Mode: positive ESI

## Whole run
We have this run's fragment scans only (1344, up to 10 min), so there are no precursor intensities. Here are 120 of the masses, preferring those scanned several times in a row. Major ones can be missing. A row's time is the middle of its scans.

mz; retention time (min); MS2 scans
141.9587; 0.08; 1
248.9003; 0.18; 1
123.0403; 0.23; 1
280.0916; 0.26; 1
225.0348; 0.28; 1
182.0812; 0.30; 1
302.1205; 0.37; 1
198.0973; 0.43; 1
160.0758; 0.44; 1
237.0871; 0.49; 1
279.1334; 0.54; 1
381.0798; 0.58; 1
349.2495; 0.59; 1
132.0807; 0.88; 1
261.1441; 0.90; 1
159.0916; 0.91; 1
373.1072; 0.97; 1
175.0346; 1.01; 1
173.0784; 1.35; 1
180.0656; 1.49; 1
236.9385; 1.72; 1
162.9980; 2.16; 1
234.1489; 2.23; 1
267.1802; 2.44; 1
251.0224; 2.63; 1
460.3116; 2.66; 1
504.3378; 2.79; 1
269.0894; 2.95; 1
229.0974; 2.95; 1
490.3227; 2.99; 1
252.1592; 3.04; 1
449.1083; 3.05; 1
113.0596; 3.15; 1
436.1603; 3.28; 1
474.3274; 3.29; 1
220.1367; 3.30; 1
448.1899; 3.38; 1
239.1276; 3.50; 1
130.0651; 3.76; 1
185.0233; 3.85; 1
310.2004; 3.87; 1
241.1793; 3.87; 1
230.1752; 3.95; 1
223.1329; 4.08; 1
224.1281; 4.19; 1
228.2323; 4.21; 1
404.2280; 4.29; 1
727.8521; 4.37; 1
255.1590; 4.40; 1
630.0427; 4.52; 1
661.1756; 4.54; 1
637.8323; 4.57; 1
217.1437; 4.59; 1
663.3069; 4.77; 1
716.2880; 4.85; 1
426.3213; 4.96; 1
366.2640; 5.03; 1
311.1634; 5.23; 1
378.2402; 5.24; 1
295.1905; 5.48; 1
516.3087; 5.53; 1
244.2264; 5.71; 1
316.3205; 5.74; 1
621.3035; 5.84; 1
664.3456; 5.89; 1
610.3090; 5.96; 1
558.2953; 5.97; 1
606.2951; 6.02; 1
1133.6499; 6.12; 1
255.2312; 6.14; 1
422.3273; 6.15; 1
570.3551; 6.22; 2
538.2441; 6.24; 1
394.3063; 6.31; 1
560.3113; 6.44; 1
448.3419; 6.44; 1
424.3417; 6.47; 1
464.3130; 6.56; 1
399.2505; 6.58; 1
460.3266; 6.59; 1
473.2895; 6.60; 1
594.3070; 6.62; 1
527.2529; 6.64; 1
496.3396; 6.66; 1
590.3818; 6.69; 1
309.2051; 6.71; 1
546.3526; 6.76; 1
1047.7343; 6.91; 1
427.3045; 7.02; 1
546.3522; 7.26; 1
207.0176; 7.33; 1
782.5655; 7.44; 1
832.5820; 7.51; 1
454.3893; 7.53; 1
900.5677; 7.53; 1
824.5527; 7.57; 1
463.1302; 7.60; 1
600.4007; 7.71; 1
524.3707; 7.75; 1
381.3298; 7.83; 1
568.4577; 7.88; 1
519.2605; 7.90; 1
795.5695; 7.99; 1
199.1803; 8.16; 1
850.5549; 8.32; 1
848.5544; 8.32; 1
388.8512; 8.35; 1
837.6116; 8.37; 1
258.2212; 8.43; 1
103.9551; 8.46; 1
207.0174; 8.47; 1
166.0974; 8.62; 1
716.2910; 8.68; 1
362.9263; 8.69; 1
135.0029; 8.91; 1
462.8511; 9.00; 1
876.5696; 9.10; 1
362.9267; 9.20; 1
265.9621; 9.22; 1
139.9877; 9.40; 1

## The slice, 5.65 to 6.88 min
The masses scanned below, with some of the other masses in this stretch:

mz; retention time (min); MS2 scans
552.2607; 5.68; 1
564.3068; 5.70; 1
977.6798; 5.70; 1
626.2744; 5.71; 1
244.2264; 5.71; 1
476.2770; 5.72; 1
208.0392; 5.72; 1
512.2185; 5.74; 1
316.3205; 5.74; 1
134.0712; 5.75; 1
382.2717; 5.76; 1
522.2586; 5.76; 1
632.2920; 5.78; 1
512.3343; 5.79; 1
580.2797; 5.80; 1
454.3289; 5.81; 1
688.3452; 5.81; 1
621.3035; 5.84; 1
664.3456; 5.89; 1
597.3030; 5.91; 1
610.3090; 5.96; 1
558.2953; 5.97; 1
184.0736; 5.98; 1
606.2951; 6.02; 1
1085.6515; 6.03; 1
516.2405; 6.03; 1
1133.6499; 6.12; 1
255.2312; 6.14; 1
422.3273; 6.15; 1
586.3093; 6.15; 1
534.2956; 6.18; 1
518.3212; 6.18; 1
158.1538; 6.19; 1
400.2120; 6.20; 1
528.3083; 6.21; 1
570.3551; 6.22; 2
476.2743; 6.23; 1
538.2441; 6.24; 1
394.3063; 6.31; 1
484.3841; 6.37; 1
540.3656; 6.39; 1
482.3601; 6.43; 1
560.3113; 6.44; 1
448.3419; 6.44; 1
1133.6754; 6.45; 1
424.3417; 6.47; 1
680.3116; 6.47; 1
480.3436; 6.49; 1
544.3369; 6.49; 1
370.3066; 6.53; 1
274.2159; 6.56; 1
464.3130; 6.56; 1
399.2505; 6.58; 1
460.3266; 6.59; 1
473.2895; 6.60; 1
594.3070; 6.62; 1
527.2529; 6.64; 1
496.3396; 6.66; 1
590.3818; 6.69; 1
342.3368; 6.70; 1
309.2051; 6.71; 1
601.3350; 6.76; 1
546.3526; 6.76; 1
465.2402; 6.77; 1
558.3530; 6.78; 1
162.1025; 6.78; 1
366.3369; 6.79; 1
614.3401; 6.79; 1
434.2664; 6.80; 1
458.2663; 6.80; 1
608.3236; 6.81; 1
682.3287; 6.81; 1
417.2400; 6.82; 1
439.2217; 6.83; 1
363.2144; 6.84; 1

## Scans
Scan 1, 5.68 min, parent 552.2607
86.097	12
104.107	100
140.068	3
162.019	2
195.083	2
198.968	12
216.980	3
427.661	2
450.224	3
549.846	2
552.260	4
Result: Fragments with one fitting formula: 104.107 C5H14NO+, 86.097 C5H12N+. Often a marker: 104.107 (choline); isomers are possible. Tentative formulas, best first: C26H43NNaO8S+ 0.18.

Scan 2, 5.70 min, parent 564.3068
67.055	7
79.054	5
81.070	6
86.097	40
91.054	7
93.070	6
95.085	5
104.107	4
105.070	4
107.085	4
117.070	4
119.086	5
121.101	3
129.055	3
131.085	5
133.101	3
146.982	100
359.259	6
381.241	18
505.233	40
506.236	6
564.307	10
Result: Probably LPC 20:5, C28H48NO7P, as [M+Na]+. Confidence 0.81.
Peak assignments: 564.307 precursor | 505.233 C25H39NaO7P+ (loss of C3H9N) | 359.259 C23H35O3+ | 146.982 C2H5NaO4P+ | 131.085 C10H11+ | 119.086 C9H11+ | 105.070 C8H9+ | 95.085 C7H11+ | 93.070 C7H9+ | 91.054 C7H7+ | 86.097 C5H12N+ | 81.070 C6H9+ | 79.054 C6H7+ | 67.055 C5H7+

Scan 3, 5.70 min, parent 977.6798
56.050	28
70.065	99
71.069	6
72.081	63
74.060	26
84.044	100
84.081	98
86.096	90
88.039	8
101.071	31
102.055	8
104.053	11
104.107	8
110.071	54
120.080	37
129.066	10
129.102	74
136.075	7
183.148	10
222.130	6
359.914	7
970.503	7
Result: Fragments with one fitting formula: 129.102 C6H13N2O+, 129.066 C5H9N2O2+, 120.080 C8H10N+, 110.071 C5H8N3+, 104.107 C5H14NO+, 102.055 C4H8NO2+, 101.071 C4H9N2O+, 88.039 C3H6NO2+, 86.096 C5H12N+, 84.081 C5H10N+, 84.044 C4H6NO+, 74.060 C3H8NO+, 72.081 C4H10N+, 70.065 C4H8N+, 56.050 C3H6N+. Often a marker: 120.080 (phenylalanine immonium), 110.071 (histidine immonium), 86.096 (leucine or isoleucine immonium); isomers are possible.

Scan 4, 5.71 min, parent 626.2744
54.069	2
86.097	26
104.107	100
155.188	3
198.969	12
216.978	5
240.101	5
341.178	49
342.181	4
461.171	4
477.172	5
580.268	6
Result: Fragments with one fitting formula: 104.107 C5H14NO+, 86.097 C5H12N+. Often a marker: 104.107 (choline), 86.097 (leucine or isoleucine immonium); isomers are possible.

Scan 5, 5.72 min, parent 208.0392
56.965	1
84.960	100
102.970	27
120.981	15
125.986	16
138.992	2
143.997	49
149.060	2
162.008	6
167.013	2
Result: Probably not a sample metabolite as such: calcium adduct ion, CaC7H10N3O2+. Confidence 0.80.

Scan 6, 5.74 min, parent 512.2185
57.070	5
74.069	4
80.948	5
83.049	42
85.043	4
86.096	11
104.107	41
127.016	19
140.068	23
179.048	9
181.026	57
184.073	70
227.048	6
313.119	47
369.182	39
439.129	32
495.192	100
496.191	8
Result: Losses from the precursor: NH3 to 495.192. Fragments with one fitting formula: 104.107 C5H14NO+, 86.096 C5H12N+, 83.049 C5H7O+, 57.070 C4H9+. Often a marker: 104.107 (choline); isomers are possible. Tentative formulas, best first: C25H35N3NaO5S+ 0.26.

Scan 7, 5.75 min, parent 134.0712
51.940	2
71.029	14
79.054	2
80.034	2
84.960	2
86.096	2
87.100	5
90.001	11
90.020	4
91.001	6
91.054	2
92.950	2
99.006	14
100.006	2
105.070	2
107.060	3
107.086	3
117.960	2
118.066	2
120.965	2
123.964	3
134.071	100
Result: Composition C7H8N3+; not identified further. A better scan would help confirm this.

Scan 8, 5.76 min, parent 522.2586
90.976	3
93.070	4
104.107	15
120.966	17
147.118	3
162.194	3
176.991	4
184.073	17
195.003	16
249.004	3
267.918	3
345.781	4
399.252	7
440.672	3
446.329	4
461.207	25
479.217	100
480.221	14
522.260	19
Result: A weak lead: LPE 20:5, C25H42NO7P, [M+Na]+. Confidence 0.60.
Peak assignments: 522.260 precursor | 479.217 C23H37NaO7P+ (loss of C2H5N) | 461.207 C23H35NaO6P+ (loss of C2H7NO) | 195.003 C3H9NaO6P+ | 104.107 C5H14NO+

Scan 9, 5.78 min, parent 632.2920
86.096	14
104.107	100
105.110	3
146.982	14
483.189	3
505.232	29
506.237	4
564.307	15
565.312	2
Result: Fragments with one fitting formula: 104.107 C5H14NO+, 86.096 C5H12N+. Often a marker: 104.107 (choline); isomers are possible.

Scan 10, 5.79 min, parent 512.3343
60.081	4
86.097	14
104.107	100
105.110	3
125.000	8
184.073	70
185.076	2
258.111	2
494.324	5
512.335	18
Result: A weak lead: LPC 16:0;O, C24H50NO8P, [M+H]+. Confidence 0.99.
Peak assignments: 512.335 precursor | 494.324 C24H49NO7P+ (loss of H2O) | 184.073 C5H15NO4P+ | 125.000 C2H6O4P+ | 104.107 C5H14NO+ | 86.097 C5H12N+ | 60.081 C3H10N+

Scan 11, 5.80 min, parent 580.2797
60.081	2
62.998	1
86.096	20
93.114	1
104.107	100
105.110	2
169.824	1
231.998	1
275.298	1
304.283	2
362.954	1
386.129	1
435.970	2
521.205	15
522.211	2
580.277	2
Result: A weak lead: LPC 20:5, C28H48NO7P, [M+K]+. Confidence 0.59.
Peak assignments: 580.277 precursor | 521.205 C25H39KO7P+ (loss of C3H9N) | 104.107 C5H14NO+ | 86.096 C5H12N+

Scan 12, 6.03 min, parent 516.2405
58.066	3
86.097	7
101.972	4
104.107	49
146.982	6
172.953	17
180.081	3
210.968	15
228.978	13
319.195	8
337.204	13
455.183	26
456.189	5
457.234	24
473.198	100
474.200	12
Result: Fragments with one fitting formula: 104.107 C5H14NO+, 86.097 C5H12N+. Often a marker: 104.107 (choline); isomers are possible.

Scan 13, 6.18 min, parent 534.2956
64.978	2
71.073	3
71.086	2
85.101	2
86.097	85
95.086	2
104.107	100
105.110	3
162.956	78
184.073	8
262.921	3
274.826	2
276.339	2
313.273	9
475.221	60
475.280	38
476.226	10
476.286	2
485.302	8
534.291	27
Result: A weak lead: LPC 16:0, C24H50NO7P, [M+K]+. Confidence 0.64.
Peak assignments: 534.291 precursor | 475.221 C21H41KO7P+ (loss of C3H9N) | 313.273 C19H37O3+ | 162.956 C2H5KO4P+ | 104.107 C5H14NO+ | 86.097 C5H12N+

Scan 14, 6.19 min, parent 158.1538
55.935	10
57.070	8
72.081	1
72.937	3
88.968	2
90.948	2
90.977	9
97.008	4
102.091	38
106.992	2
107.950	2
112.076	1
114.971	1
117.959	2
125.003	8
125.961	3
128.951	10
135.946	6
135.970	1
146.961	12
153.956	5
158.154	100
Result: Ion C9H20NO+, likely [M+H]+ of C9H19NO; structure open.

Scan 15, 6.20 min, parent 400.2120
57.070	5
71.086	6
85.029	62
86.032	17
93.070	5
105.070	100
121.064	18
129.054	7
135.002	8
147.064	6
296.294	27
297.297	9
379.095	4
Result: Tentative formulas, best first: C23H30NO5+ 0.65. Top candidate: [M+H]+ of C23H29NO5. If C23H30NO5+: assigned product ions: 147.064 C6H11O4+, 129.054 C6H9O3+, 121.064 C8H9O+, 105.070 C8H9+, 93.070 C7H9+, 85.029 C4H5O2+, 71.086 C5H11+, 57.070 C4H9+.

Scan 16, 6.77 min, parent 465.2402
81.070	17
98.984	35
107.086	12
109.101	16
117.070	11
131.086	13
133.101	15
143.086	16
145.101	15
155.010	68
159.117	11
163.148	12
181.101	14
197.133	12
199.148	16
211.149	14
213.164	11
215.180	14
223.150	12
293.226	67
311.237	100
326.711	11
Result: Fragments with one fitting formula: 163.148 C12H19+, 159.117 C12H15+, 145.101 C11H13+, 143.086 C11H11+, 133.101 C10H13+, 117.070 C9H9+, 109.101 C8H13+, 107.086 C8H11+, 81.070 C6H9+.

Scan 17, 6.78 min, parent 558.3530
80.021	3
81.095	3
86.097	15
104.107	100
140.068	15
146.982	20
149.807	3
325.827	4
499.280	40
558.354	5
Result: A weak lead: LPC 19:1, C27H54NO7P, [M+Na]+. Confidence 0.50.
Peak assignments: 558.354 precursor | 499.280 C24H45NaO7P+ (loss of C3H9N) | 146.982 C2H5NaO4P+ | 140.068 C5H11NNaO2+ | 104.107 C5H14NO+ | 86.097 C5H12N+

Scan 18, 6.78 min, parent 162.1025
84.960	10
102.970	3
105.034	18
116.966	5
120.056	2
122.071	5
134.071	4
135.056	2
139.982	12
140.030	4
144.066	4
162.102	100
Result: Composition C9H12N3+; not identified further. A better scan would help confirm this.

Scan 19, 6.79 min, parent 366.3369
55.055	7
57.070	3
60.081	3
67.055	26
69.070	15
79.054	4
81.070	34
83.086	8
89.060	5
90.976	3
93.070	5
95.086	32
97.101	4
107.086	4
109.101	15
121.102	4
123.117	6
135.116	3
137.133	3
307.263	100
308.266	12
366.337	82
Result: A weak lead: FA 18:2 ester of choline, C23H44NO2, [M]+. Confidence 0.65.
Peak assignments: 366.337 precursor | 307.263 C20H35O2+ (loss of C3H9N) | 123.117 C9H15+ | 121.102 C9H13+ | 109.101 C8H13+ | 107.086 C8H11+ | 95.086 C7H11+ | 93.070 C7H9+ | 83.086 C6H11+ | 81.070 C6H9+ | 69.070 C5H9+ | 67.055 C5H7+ | 55.055 C4H7+

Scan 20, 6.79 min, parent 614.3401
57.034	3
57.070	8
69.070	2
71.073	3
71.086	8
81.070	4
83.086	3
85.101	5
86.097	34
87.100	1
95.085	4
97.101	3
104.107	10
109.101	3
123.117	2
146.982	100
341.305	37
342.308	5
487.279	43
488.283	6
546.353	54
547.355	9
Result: Fragments with one fitting formula: 104.107 C5H14NO+, 86.097 C5H12N+, 71.086 C5H11+, 57.070 C4H9+. Often a marker: 86.097 (leucine or isoleucine immonium); isomers are possible.

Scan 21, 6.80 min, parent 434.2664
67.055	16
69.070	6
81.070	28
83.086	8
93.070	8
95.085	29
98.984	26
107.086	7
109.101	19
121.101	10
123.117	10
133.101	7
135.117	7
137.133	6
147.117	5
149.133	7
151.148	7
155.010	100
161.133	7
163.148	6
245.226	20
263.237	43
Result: Ion formula probably C21H41NO6P+. Confidence 0.53.
Structure candidates for C21H37O6P [M+NH4]+, most likely first: CPA(18:2(9Z,12Z)/0:0), CCCCCC=CCC=CCCCCCCCC(=O)OCC1COP(=O)(O)O1 (44%) | none of these (56%)
Peak assignments: 263.237 C18H31O+ (loss of C3H10NO5P) | 245.226 C18H29+ | 163.148 C12H19+ | 161.133 C12H17+ | 155.010 C3H8O5P+ | 151.148 C11H19+ | 149.133 C11H17+ | 147.117 C11H15+ | 137.133 C10H17+ | 135.117 C10H15+ | 133.101 C10H13+ | 123.117 C9H15+ | 121.101 C9H13+ | 109.101 C8H13+ | 107.086 C8H11+ | 98.984 H4O4P+ | 95.085 C7H11+ | 93.070 C7H9+ | 83.086 C6H11+ | 81.070 C6H9+ | 69.070 C5H9+ | 67.055 C5H7+

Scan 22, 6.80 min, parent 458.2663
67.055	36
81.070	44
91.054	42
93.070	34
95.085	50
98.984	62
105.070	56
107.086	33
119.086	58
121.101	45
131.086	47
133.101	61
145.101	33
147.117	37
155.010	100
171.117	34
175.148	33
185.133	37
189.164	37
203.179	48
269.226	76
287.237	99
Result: Ion formula probably C25H36N3O5+. This spectrum alone may not be enough to confirm it. Confidence 0.58.
Peak assignments: 287.237 C20H31O+ (loss of C5H5N3O4) | 269.226 C20H29+ (loss of C5H7N3O5) | 203.179 C15H23+ | 189.164 C14H21+ | 185.133 C14H17+ | 175.148 C13H19+ | 171.117 C13H15+ | 147.117 C11H15+ | 145.101 C11H13+ | 133.101 C10H13+ | 131.086 C10H11+ | 121.101 C9H13+ | 119.086 C9H11+ | 107.086 C8H11+ | 105.070 C8H9+ | 95.085 C7H11+ | 93.070 C7H9+ | 91.054 C7H7+ | 81.070 C6H9+ | 67.055 C5H7+

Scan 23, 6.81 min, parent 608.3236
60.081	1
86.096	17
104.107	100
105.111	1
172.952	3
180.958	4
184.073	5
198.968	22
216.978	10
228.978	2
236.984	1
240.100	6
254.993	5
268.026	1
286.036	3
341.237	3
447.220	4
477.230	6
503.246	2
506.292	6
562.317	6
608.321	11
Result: Fragments with one fitting formula: 104.107 C5H14NO+, 86.096 C5H12N+. Often a marker: 104.107 (choline); isomers are possible.

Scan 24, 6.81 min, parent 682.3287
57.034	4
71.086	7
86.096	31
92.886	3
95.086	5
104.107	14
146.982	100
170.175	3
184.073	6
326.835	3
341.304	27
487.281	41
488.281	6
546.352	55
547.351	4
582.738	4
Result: Fragments with one fitting formula: 104.107 C5H14NO+, 86.096 C5H12N+, 71.086 C5H11+.

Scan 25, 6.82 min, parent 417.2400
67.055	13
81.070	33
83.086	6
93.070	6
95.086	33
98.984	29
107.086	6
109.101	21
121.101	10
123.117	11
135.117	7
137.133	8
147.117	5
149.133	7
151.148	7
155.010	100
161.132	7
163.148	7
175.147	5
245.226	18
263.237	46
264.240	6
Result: Ion formula probably C21H38O6P+. Confidence 0.64.
Structure candidates for C21H37O6P [M+H]+, most likely first: CPA(18:2(9Z,12Z)/0:0), CCCCCC=CCC=CCCCCCCCC(=O)OCC1COP(=O)(O)O1 (43%) | none of these (57%)
Peak assignments: 263.237 C18H31O+ (loss of C3H7O5P) | 245.226 C18H29+ (loss of C3H9O6P) | 175.147 C13H19+ | 163.148 C12H19+ | 161.132 C12H17+ | 155.010 C3H8O5P+ | 151.148 C11H19+ | 149.133 C11H17+ | 147.117 C11H15+ | 137.133 C10H17+ | 135.117 C10H15+ | 123.117 C9H15+ | 121.101 C9H13+ | 109.101 C8H13+ | 107.086 C8H11+ | 98.984 H4O4P+ | 95.086 C7H11+ | 93.070 C7H9+ | 83.086 C6H11+ | 81.070 C6H9+ | 67.055 C5H7+

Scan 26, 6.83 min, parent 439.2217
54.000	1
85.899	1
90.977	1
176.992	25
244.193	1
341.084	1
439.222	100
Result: Ion formula probably C21H37NaO6P+. Confidence 0.50.
Structure candidates for C21H37O6P [M+Na]+, most likely first: CPA(18:2(9Z,12Z)/0:0), CCCCCC=CCC=CCCCCCCCC(=O)OCC1COP(=O)(O)O1 (16%) | none of these (84%)
Peak assignments: 439.222 precursor | 176.992 C3H7NaO5P+

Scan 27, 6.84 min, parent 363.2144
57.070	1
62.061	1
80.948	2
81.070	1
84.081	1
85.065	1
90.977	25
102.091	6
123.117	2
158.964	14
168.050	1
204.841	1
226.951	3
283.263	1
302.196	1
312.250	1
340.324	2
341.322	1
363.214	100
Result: Ion formula probably C19H32NaO5+. This ion alone may not settle the call.

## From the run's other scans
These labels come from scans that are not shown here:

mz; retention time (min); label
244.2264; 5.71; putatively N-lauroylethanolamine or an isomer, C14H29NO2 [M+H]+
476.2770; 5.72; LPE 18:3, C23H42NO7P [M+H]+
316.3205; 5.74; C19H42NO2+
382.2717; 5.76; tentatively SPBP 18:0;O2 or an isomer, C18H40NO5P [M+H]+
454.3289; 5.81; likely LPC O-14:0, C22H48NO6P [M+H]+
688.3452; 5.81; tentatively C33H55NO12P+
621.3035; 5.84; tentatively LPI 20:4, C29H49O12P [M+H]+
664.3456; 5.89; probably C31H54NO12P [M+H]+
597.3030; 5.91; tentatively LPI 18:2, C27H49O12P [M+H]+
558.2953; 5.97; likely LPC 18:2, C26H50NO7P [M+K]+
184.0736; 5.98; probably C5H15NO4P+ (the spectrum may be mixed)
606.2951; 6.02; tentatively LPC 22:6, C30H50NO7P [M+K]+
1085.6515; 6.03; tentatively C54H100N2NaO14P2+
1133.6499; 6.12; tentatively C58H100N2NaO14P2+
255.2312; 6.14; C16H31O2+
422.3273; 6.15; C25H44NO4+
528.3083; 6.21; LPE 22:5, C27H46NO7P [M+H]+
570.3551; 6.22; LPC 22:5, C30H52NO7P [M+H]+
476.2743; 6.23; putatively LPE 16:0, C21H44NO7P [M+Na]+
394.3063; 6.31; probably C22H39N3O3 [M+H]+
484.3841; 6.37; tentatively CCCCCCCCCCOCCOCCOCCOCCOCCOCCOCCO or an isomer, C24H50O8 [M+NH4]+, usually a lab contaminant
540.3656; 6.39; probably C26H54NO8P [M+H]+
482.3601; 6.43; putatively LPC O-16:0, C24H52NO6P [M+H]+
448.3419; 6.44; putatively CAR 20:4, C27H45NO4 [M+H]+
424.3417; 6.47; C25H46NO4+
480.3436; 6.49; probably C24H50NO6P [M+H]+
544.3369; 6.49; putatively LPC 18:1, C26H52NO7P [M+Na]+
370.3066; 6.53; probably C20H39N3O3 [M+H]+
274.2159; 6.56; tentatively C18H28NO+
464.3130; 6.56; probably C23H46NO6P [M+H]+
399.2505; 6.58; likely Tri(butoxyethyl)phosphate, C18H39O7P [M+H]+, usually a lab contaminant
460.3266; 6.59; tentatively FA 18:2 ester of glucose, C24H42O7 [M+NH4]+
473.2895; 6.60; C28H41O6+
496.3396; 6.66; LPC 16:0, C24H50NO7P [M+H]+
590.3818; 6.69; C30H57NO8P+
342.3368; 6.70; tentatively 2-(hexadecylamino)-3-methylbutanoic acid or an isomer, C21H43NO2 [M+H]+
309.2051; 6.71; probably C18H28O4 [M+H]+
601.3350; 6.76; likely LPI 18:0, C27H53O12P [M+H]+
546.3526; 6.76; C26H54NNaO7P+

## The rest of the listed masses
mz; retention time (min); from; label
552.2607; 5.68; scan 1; no label
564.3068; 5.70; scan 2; likely LPC 20:5, C28H48NO7P [M+Na]+
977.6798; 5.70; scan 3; no label
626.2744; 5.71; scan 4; no label
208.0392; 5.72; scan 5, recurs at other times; probably a calcium adduct ion (perhaps background, or a peak's tail)
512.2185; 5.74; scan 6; no label
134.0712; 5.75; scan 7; probably C7H8N3+
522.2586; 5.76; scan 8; tentatively LPE 20:5, C25H42NO7P [M+Na]+
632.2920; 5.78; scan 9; no label
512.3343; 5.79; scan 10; tentatively LPC 16:0;O, C24H50NO8P [M+H]+
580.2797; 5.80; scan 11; tentatively LPC 20:5, C28H48NO7P [M+K]+
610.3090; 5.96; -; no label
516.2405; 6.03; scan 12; no label
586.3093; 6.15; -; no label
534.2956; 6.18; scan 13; tentatively LPC 16:0, C24H50NO7P [M+K]+
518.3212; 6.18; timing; probably [M+Na]+ of the molecule that gives 534.2956 (tentatively LPC 16:0)
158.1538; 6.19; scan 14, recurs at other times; probably C9H19NO [M+H]+ (perhaps background, or a peak's tail)
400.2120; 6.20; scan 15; no label
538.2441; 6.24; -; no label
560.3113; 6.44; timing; probably [M+K]+ of the molecule that gives 544.3369 (putatively LPC 18:1)
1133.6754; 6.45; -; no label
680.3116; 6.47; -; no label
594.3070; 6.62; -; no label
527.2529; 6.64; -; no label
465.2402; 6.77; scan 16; no label
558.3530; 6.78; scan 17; tentatively LPC 19:1, C27H54NO7P [M+Na]+
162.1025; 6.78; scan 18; probably C9H12N3+
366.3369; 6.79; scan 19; tentatively FA 18:2 ester of choline, C23H44NO2 [M]+
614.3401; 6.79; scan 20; no label
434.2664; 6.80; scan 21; tentatively C21H41NO6P+
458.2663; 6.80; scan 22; tentatively C25H36N3O5+
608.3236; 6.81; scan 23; no label
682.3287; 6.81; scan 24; no label
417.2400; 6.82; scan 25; tentatively C21H38O6P+
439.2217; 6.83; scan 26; tentatively C21H37NaO6P+
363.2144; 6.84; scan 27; tentatively C19H32NaO5+

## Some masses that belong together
- At 6.18 min, 2 masses probably come from one molecule, tentatively LPC 16:0 (C24H50NO7P): 534.2956 [M+K]+ and 518.3212 [M+Na]+.
- At 6.49 min, 2 masses probably come from one molecule, putatively LPC 18:1 (C26H52NO7P): 544.3369 [M+Na]+ and 560.3113 [M+K]+.